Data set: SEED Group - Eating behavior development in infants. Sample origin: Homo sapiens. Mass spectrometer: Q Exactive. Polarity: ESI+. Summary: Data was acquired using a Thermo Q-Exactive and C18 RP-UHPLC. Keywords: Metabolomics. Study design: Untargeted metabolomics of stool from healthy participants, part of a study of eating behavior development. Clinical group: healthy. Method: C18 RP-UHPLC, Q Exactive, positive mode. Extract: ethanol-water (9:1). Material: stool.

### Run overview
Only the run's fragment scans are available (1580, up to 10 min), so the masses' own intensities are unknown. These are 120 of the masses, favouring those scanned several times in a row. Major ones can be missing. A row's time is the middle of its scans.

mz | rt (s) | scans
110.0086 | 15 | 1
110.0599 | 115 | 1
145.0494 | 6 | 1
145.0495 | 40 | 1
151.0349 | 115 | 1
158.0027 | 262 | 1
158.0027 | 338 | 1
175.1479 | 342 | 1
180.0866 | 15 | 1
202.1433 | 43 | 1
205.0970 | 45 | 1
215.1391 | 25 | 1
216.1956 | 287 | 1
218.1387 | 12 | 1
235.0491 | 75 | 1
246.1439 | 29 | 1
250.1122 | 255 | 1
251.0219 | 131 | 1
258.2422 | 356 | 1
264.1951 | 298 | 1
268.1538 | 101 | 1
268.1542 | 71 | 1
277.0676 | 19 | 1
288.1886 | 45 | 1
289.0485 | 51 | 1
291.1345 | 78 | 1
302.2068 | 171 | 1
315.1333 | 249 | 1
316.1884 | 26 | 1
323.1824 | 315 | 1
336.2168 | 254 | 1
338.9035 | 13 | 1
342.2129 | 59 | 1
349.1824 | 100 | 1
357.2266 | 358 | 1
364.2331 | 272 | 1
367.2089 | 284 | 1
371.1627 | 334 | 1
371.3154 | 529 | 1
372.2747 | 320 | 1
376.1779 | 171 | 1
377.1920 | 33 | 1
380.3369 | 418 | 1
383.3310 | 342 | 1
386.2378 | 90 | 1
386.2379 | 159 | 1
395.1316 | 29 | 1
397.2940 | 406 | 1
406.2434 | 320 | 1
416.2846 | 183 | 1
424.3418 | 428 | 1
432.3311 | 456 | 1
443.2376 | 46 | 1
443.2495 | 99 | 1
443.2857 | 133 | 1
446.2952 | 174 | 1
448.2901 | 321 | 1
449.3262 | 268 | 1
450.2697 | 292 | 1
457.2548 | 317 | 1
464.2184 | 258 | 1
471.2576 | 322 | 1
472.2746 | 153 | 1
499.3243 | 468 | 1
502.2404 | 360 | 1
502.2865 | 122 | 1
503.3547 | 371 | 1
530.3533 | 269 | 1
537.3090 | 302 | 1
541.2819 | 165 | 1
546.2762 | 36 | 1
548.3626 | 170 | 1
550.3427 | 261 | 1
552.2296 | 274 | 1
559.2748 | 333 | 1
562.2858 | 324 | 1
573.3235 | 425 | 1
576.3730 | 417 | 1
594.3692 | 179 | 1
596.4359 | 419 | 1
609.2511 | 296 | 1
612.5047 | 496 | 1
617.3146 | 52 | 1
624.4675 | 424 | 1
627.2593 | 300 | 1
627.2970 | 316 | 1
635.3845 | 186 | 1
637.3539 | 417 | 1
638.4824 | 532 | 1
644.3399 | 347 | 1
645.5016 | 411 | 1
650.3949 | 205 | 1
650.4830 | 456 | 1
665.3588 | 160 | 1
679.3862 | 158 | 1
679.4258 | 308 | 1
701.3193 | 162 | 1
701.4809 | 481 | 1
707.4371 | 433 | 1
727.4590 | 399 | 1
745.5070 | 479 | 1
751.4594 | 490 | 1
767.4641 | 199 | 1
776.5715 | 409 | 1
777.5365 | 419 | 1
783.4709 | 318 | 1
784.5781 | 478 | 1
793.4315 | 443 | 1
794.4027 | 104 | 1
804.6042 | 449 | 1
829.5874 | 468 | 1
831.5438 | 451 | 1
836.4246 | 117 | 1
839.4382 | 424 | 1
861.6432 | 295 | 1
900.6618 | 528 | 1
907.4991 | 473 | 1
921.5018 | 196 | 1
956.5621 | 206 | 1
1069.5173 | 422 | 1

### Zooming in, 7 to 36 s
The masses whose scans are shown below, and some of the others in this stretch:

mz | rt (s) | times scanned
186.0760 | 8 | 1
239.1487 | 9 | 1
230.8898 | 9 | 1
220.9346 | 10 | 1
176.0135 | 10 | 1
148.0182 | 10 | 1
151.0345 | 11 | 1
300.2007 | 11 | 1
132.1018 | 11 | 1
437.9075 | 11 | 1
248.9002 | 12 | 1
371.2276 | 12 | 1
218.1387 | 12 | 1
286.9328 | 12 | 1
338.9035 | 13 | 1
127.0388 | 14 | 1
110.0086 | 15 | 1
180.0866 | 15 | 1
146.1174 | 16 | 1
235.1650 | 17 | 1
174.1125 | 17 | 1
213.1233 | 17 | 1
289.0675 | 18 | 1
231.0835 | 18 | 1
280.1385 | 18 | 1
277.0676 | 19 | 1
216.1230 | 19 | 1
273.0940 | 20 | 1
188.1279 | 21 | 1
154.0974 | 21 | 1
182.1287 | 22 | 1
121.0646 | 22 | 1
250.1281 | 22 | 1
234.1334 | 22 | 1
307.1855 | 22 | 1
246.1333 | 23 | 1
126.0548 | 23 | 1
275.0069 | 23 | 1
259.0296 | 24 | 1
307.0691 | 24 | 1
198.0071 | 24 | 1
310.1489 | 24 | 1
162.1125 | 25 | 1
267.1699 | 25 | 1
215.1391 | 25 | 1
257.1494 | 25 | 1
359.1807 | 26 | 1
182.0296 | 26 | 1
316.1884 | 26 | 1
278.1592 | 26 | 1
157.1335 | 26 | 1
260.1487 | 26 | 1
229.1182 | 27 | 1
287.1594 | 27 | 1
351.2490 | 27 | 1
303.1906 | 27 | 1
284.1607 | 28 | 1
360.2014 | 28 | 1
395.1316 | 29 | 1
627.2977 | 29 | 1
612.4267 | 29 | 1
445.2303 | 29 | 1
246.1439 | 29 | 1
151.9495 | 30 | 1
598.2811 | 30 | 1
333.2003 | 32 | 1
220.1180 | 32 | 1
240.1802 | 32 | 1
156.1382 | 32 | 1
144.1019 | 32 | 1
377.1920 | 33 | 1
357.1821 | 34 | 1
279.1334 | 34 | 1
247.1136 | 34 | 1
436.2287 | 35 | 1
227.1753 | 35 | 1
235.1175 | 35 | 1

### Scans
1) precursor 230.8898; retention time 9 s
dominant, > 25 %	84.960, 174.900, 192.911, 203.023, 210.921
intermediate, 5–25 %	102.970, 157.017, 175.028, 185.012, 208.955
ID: Reads as inorganic or metal-containing ion. Confidence 0.80.

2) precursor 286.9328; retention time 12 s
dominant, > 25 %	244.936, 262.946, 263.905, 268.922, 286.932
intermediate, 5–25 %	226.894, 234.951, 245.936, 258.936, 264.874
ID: Reads as inorganic or metal-containing ion. Confidence 0.80.

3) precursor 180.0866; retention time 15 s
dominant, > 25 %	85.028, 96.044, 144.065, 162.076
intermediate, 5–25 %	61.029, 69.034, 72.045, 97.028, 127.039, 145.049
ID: Tentatively Glucosamine, NC1C(O)OC(CO)C(O)C1O or a related isomer (C6H13NO5, [M+H]+). Confidence 0.70. Class: Organooxygen compounds.
Annotated peaks: 61.029: C2H5O2+ loss of C4H9NO3; 69.034: C4H5O+; 72.045: C3H6NO+ loss of C3H8O4; 85.028: C4H5O2+; 96.044: C5H6NO+; 97.028: C5H5O2+; 127.039: C6H7O3+ loss of 2 H2O + NH3; 144.065: C6H10NO3+ loss of 2 H2O; 145.049: C6H9O4+ loss of H2O + NH3; 162.076: C6H12NO4+ loss of H2O
Possible structures for C6H13NO5 [M+H]+ (probability): Glucosamine, NC1C(O)OC(CO)C(O)C1O 0.46; 3-amino-3-deoxy-glucopyranose, NC1C(O)C(O)OC(CO)C1O 0.17; 2-amino-3,4,5,6-tetrahydroxyhexanal, NC(C=O)C(O)C(O)C(O)CO 0.07; 1-amino-3,4,5,6-tetrahydroxyhexan-2-one, NCC(=O)C(O)C(O)C(O)CO 0.06; not listed 0.24

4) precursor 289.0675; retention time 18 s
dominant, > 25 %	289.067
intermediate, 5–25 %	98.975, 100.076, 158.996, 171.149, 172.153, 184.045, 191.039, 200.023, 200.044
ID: Fragments with one fitting formula: 100.076 C5H10NO+.

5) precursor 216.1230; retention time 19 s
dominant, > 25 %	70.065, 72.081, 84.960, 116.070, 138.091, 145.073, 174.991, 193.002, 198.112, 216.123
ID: Ion C10H18NO4+, likely [M+H]+ of C10H17NO4; structure open. Confidence 0.82.
Annotated peaks: 70.065: C4H8N+ loss of C6H10O4; 72.081: C4H10N+ loss of C6H8O4; 116.070: C5H10NO2+ loss of C5H8O2; 138.091: C8H12NO+ loss of C2H6O3; 198.112: C10H16NO3+ loss of H2O; 216.123: C10H18NO4+ (precursor)

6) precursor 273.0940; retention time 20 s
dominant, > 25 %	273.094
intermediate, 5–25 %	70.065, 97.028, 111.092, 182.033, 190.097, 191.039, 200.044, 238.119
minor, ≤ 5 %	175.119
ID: Fragments with one fitting formula: 111.092 C6H11N2+, 97.028 C5H5O2+, 70.065 C4H8N+. Possible markers: 70.065 (proline immonium).

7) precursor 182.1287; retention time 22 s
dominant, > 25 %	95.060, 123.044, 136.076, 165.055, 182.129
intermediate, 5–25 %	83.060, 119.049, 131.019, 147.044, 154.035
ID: Ion formula C9H16N3O+; adduct and structure open.

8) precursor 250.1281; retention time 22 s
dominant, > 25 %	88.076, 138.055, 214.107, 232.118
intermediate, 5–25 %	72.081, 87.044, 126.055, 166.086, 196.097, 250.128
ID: Ion C10H20NO6+, likely [M+H]+ of C10H19NO6; structure open. Confidence 0.88.
Annotated peaks: 72.081: C4H10N+ loss of C6H10O6; 87.044: C4H7O2+ loss of C6H13NO4; 88.076: C4H10NO+ loss of C6H10O5; 126.055: C6H8NO2+; 138.055: C7H8NO2+; 166.086: C9H12NO2+; 196.097: C10H14NO3+ loss of 3 H2O; 214.107: C10H16NO4+ loss of 2 H2O; 232.118: C10H18NO5+ loss of H2O; 250.128: C10H20NO6+ (precursor)

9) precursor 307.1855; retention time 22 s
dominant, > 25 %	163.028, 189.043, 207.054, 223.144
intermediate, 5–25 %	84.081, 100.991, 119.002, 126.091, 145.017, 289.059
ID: Ion formula C13H27N2O6+; adduct and structure open. This scan alone may not settle the call. Some main peaks are unassigned, so the spectrum may be mixed.

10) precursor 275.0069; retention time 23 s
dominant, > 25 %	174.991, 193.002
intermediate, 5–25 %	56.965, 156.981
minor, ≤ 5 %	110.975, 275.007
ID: Reads as metal adduct ion. Confidence 0.89.

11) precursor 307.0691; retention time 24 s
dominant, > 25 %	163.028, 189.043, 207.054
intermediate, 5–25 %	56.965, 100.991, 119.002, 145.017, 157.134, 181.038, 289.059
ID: Reads as metal adduct ion. Confidence 0.64.

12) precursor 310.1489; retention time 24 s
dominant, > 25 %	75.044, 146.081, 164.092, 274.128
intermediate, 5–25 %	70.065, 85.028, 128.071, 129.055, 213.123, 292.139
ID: Best ion formula, uncertain: C12H24NO8+. Confidence 0.77.
Annotated peaks: 70.065: C4H8N+; 75.044: C3H7O2+; 85.028: C4H5O2+; 128.071: C6H10NO2+ loss of C6H14O6; 129.055: C6H9O3+ loss of C6H15NO5; 146.081: C6H12NO3+ loss of C6H12O5; 164.092: C6H14NO4+ loss of C6H10O4; 274.128: C12H20NO6+ loss of 2 H2O; 292.139: C12H22NO7+ loss of H2O

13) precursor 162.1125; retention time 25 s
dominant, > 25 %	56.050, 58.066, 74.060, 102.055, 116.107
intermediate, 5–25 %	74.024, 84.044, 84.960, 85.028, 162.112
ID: Ion formula C7H16NO3+; adduct and structure open. Confidence 1.00. Class: Carboxylic acids and derivatives.
Annotated peaks: 56.050: C3H6N+ loss of C4H10O3; 58.066: C3H8N+ loss of C4H8O3; 74.024: C2H4NO2+ loss of C5H12O; 74.060: C3H8NO+ loss of C4H8O2; 84.044: C4H6NO+; 85.028: C4H5O2+; 102.055: C4H8NO2+ loss of C3H8O; 116.107: C6H14NO+ loss of CH2O2; 162.112: C7H16NO3+ (precursor)

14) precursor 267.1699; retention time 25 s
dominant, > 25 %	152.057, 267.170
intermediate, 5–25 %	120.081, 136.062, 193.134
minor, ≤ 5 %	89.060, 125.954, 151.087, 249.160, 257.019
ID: Fragments with one fitting formula: 151.087 C8H11N2O+, 120.081 C8H10N+, 89.060 C4H9O2+. Possible markers: 120.081 (phenylalanine immonium).

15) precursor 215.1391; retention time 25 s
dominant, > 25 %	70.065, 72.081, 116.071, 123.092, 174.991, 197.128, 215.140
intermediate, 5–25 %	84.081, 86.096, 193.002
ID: Ion formula C10H19N2O3+; adduct and structure open. This scan alone may not settle the call. Confidence 0.98.
Annotated peaks: 70.065: C4H8N+ loss of C6H11NO3; 72.081: C4H10N+ loss of C6H9NO3; 84.081: C5H10N+ loss of C5H9NO3; 86.096: C5H12N+ loss of C5H7NO3; 116.071: C5H10NO2+ loss of C5H9NO; 123.092: C7H11N2+ loss of C3H8O3; 197.128: C10H17N2O2+ loss of H2O; 215.140: C10H19N2O3+ (precursor)
Possible structures for C10H18N2O3 [M+H]+ (probability): Dethiobiotin, CC1NC(=O)NC1CCCCCC(=O)O 0.15; not listed 0.85

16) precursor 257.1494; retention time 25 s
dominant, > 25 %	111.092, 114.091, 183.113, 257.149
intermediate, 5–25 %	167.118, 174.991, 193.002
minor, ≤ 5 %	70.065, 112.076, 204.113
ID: Ion C12H21N2O4+, likely [M+H]+ of C12H20N2O4; structure open. Confidence 0.79.
Annotated peaks: 70.065: C4H8N+ loss of C8H13NO4; 111.092: C6H11N2+ loss of C6H10O4; 112.076: C6H10NO+ loss of C6H11NO3; 114.091: C6H12NO+ loss of C6H9NO3; 167.118: C9H15N2O+ loss of C3H6O3; 183.113: C9H15N2O2+ loss of C3H6O2; 257.149: C12H21N2O4+ (precursor)
Possible structures for C12H20N2O4 [M+H]+ (probability): CCOC(=O)C1CC2CN(C(=O)OCC)CC2N1 0.10; not listed 0.90

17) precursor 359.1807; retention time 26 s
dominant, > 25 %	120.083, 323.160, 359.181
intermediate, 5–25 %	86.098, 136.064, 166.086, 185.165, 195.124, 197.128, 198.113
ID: Ion C16H27N2O7+, likely [M+H]+ of C16H26N2O7; structure open. Confidence 0.93.
Annotated peaks: 136.064: C7H8N2O+•; 166.086: C9H12NO2+ loss of C7H15NO5; 185.165: C10H21N2O+ loss of C6H6O6; 197.128: C10H17N2O2+ loss of C6H10O5; 198.113: C10H16NO3+ loss of C6H11NO4; 323.160: C16H23N2O5+ loss of 2 H2O; 359.181: C16H27N2O7+ (precursor)

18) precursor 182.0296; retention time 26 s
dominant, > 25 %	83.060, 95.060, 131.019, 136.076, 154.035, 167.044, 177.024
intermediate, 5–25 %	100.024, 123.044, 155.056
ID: Neutral losses: CO to 154.035.

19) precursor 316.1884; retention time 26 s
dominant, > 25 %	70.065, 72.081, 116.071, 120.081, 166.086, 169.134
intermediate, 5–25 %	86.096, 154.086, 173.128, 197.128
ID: Fragments with one fitting formula: 173.128 C8H17N2O2+, 169.134 C9H17N2O+, 154.086 C8H12NO2+, 120.081 C8H10N+, 116.071 C5H10NO2+, 86.096 C5H12N+, 72.081 C4H10N+, 70.065 C4H8N+. Possible markers: 120.081 (phenylalanine immonium), 70.065 (proline immonium).

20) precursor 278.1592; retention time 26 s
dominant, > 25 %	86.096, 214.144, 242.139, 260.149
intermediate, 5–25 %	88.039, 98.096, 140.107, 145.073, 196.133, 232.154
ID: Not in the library, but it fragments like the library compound (CC(C)CC(NC(C=O)C(O)C(O)C(O)CO)C(=O)O) offset by -15.9949 = -O. Likely C12H23NO6, observed as [M+H]+. The scaffold is a hypothesis.
Annotated peaks: 86.096: C5H12N+ loss of C7H12O6; 140.107: C8H14NO+ loss of C4H10O5; 196.133: C11H18NO2+; 214.144: C11H20NO3+ loss of CH2O2 + H2O; 232.154: C11H22NO4+ loss of CH2O2; 242.139: C12H20NO4+ loss of 2 H2O; 260.149: C12H22NO5+ loss of H2O

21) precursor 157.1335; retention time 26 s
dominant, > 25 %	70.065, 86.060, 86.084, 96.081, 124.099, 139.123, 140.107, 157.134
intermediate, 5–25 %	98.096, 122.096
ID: Ion formula C8H17N2O+; adduct and structure open. Confidence 0.99.
Annotated peaks: 70.065: C4H8N+ loss of C4H9NO; 86.060: C4H8NO+ loss of C4H9N; 96.081: C6H10N+ loss of C2H7NO; 98.096: C6H12N+ loss of C2H5NO; 122.096: C8H12N+ loss of H2O + NH3; 139.123: C8H15N2+ loss of H2O; 140.107: C8H14NO+ loss of NH3; 157.134: C8H17N2O+ (precursor)

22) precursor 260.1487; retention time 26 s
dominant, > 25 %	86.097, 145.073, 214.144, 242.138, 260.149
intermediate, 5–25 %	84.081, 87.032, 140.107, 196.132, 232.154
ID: Elutes with scan 20, and together they fit one molecule, C12H23NO6, as [M+H]+ there and [M+H-H2O]+ here. The ion is then C12H22NO5+.
Annotated peaks: 84.081: C5H10N+ loss of C7H12O5; 86.097: C5H12N+ loss of C7H10O5; 140.107: C8H14NO+ loss of C4H8O4; 196.132: C11H18NO2+ loss of CH2O2 + H2O; 214.144: C11H20NO3+ loss of CH2O2; 232.154: C11H22NO4+ loss of CO; 242.138: C12H20NO4+ loss of H2O; 260.149: C12H22NO5+ (precursor)

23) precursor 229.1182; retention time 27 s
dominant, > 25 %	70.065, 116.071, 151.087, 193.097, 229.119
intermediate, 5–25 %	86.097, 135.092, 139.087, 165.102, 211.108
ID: Ion formula C10H17N2O4+; adduct and structure open. Confidence 1.00.
Annotated peaks: 70.065: C4H8N+ loss of C6H9NO4; 86.097: C5H12N+ loss of C5H5NO4; 116.071: C5H10NO2+ loss of C5H7NO2; 135.092: C8H11N2+ loss of C2H6O4; 139.087: C7H11N2O+ loss of C3H6O3; 151.087: C8H11N2O+ loss of C2H6O3; 165.102: C9H13N2O+ loss of CH2O2 + H2O; 193.097: C10H13N2O2+ loss of 2 H2O; 211.108: C10H15N2O3+ loss of H2O; 229.119: C10H17N2O4+ (precursor)

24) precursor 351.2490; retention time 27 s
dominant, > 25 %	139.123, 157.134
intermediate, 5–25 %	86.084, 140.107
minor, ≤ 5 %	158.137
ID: Best ion formula, uncertain: C16H35N2O6+. Another ion of the same compound would help confirm this. Confidence 0.68.
Annotated peaks: 139.123: C8H15N2+; 140.107: C8H14NO+; 157.134: C8H17N2O+ loss of C8H18O5

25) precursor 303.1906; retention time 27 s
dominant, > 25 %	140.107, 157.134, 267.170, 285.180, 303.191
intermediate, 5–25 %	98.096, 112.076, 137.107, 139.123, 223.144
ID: Best ion formula, uncertain: C14H27N2O5+. This scan alone may not settle the call. Confidence 0.74.
Annotated peaks: 98.096: C6H12N+; 112.076: C6H10NO+ loss of C8H17NO4; 137.107: C8H13N2+ loss of C6H14O5; 139.123: C8H15N2+ loss of C6H12O5; 140.107: C8H14NO+ loss of C6H13NO4; 157.134: C8H17N2O+ loss of C6H10O4; 223.144: C12H19N2O2+; 267.170: C14H23N2O3+ loss of 2 H2O; 285.180: C14H25N2O4+ loss of H2O; 303.191: C14H27N2O5+ (precursor)

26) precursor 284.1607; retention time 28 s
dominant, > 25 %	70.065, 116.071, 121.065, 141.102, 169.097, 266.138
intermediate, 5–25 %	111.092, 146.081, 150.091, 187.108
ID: Fragments with one fitting formula: 169.097 C8H13N2O2+, 150.091 C9H12NO+, 146.081 C6H12NO3+, 141.102 C7H13N2O+, 121.065 C8H9O+, 116.071 C5H10NO2+, 111.092 C6H11N2+, 70.065 C4H8N+. Possible markers: 70.065 (proline immonium).

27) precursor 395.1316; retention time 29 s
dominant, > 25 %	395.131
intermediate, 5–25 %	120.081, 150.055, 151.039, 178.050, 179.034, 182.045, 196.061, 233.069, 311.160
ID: Fragments with one fitting formula: 120.081 C8H10N+. Possible markers: 120.081 (phenylalanine immonium).

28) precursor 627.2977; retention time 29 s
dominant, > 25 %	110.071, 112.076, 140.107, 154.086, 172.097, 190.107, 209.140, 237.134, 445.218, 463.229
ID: Tentative formulas, best first: C27H43N6O11+, score 0.21. Fragments with one fitting formula: 172.097 C8H14NO3+, 154.086 C8H12NO2+, 140.107 C8H14NO+, 112.076 C6H10NO+, 110.071 C5H8N3+. Possible markers: 110.071 (histidine immonium).

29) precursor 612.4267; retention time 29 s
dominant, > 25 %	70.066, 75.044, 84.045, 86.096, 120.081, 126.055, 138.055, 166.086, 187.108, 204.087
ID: Fragments with one fitting formula: 138.055 C7H8NO2+, 126.055 C6H8NO2+, 120.081 C8H10N+, 86.096 C5H12N+, 84.045 C4H6NO+, 75.044 C3H7O2+, 70.066 C4H8N+. Possible markers: 120.081 (phenylalanine immonium), 86.096 (leucine or isoleucine immonium), 84.045 (glutamate or glutamine fragment).

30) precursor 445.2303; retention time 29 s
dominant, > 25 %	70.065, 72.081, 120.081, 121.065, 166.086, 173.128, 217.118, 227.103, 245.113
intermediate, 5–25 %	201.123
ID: Best ion formula, uncertain: C19H33N4O8+. Confidence 0.76.
Annotated peaks: 70.065: C4H8N+; 72.081: C4H10N+; 120.081: C8H10N+; 121.065: C8H9O+; 166.086: C9H12NO2+; 173.128: C8H17N2O2+; 201.123: C9H17N2O3+; 217.118: C9H17N2O4+; 227.103: C10H15N2O4+; 245.113: C10H17N2O5+

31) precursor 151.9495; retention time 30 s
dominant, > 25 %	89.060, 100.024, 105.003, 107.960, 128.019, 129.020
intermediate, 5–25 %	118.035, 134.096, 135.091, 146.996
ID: Neutral losses: CO2 to 107.960.

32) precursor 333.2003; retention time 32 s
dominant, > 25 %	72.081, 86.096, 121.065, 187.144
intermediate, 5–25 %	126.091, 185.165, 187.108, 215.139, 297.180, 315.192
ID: Tentative formulas, best first: C15H29N2O6+, score 0.75. Top candidate: [M+H]+ of C15H28N2O6. If C15H29N2O6+: assigned product ions: 315.192 C15H27N2O5+, 297.180 C15H25N2O4+, 215.139 C10H19N2O3+, 187.144 C9H19N2O2+, 187.108 C8H15N2O3+, 185.165 C10H21N2O+, 126.091 C7H12NO+, 121.065 C8H9O+, 86.096 C5H12N+, 72.081 C4H10N+. Neutral losses: 2 H2O to 297.180.

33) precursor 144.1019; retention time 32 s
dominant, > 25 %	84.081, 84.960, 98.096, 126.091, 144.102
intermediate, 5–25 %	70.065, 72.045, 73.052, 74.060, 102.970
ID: Ion formula C7H14NO2+; adduct and structure open. Confidence 0.99.
Annotated peaks: 70.065: C4H8N+ loss of C3H6O2; 72.045: C3H6NO+ loss of C4H8O; 74.060: C3H8NO+ loss of C4H6O; 84.081: C5H10N+ loss of C2H4O2; 98.096: C6H12N+ loss of CH2O2; 126.091: C7H12NO+ loss of H2O; 144.102: C7H14NO2+ (precursor)

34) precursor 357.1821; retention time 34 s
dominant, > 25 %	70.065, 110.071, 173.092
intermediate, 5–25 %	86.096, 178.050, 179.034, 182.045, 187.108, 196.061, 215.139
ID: Fragments with one fitting formula: 173.092 C7H13N2O3+, 110.071 C5H8N3+, 86.096 C5H12N+, 70.065 C4H8N+. Possible markers: 110.071 (histidine immonium), 86.096 (leucine or isoleucine immonium), 70.065 (proline immonium).

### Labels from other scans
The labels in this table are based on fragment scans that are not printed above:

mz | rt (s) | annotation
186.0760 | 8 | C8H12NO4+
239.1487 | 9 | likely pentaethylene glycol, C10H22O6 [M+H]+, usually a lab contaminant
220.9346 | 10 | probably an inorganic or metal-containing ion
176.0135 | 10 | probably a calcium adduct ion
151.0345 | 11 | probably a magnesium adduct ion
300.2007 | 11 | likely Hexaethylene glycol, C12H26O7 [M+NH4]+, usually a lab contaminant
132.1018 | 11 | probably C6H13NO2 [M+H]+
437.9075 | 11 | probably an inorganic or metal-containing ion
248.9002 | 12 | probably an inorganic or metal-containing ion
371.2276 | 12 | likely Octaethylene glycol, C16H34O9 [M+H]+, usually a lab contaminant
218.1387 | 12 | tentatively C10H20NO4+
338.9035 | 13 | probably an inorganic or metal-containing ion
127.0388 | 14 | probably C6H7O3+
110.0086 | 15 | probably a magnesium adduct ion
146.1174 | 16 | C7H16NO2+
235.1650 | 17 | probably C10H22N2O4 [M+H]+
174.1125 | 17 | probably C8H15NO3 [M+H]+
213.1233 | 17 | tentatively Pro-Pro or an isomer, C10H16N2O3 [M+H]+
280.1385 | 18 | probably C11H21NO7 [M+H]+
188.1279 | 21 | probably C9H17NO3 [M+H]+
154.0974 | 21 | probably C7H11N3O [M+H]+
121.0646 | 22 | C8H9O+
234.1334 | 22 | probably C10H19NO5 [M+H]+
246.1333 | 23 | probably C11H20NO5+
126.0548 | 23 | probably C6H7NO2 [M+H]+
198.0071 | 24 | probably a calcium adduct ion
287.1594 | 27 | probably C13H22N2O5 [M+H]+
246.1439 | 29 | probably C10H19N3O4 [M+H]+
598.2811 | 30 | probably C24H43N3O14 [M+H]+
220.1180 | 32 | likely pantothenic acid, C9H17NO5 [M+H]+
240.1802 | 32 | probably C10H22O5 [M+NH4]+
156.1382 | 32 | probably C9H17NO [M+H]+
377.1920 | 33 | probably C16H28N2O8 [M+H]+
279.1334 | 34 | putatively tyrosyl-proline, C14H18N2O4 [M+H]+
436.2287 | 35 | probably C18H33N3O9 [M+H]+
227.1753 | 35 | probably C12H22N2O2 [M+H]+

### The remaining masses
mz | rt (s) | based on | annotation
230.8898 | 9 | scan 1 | probably an inorganic or metal-containing ion
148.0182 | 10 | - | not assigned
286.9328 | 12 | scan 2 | probably an inorganic or metal-containing ion
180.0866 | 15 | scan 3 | tentatively Glucosamine or an isomer, C6H13NO5 [M+H]+
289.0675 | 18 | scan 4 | not assigned
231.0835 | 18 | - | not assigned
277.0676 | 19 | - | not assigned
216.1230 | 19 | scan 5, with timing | probably [M+H-H2O]+ of the molecule that gives 234.1334 (C10H19NO5)
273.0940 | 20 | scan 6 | not assigned
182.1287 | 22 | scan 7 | probably C9H16N3O+
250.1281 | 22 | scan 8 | probably C10H19NO6 [M+H]+
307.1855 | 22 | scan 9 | probably C13H27N2O6+ (the spectrum may be mixed)
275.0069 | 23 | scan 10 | probably a metal adduct ion
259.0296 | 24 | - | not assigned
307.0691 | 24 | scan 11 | probably a metal adduct ion
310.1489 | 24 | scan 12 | tentatively C12H24NO8+
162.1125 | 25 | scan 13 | C7H16NO3+
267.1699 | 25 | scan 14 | not assigned
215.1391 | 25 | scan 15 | probably C10H19N2O3+
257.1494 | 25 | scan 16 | probably C12H20N2O4 [M+H]+
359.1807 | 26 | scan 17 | probably C16H26N2O7 [M+H]+
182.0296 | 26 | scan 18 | not assigned
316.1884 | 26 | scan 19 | not assigned
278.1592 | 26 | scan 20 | probably C12H23NO6 [M+H]+
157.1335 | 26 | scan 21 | C8H17N2O+
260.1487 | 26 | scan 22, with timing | probably [M+H-H2O]+ of the molecule that gives 278.1592 (C12H23NO6)
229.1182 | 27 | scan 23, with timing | probably [M+H-NH3]+ of the molecule that gives 246.1439 (C10H19N3O4)
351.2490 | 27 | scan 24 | tentatively C16H35N2O6+
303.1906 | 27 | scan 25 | tentatively C14H27N2O5+
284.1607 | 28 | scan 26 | not assigned
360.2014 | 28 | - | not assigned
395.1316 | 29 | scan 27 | not assigned
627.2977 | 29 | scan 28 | not assigned
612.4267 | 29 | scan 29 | not assigned
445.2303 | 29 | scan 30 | tentatively C19H33N4O8+
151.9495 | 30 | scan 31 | not assigned
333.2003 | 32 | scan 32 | not assigned
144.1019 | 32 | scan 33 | C7H14NO2+
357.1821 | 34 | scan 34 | not assigned
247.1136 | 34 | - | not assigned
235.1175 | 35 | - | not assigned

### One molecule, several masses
- At 22 s, 2 masses probably come from one molecule, C10H19NO5: 234.1334 [M+H]+ and 216.1230 [M+H-H2O]+.
- At 26 s, 2 masses probably come from one molecule, C12H23NO6: 278.1592 [M+H]+ and 260.1487 [M+H-H2O]+.
- At 29 s, 2 masses probably come from one molecule, C10H19N3O4: 246.1439 [M+H]+ and 229.1182 [M+H-NH3]+.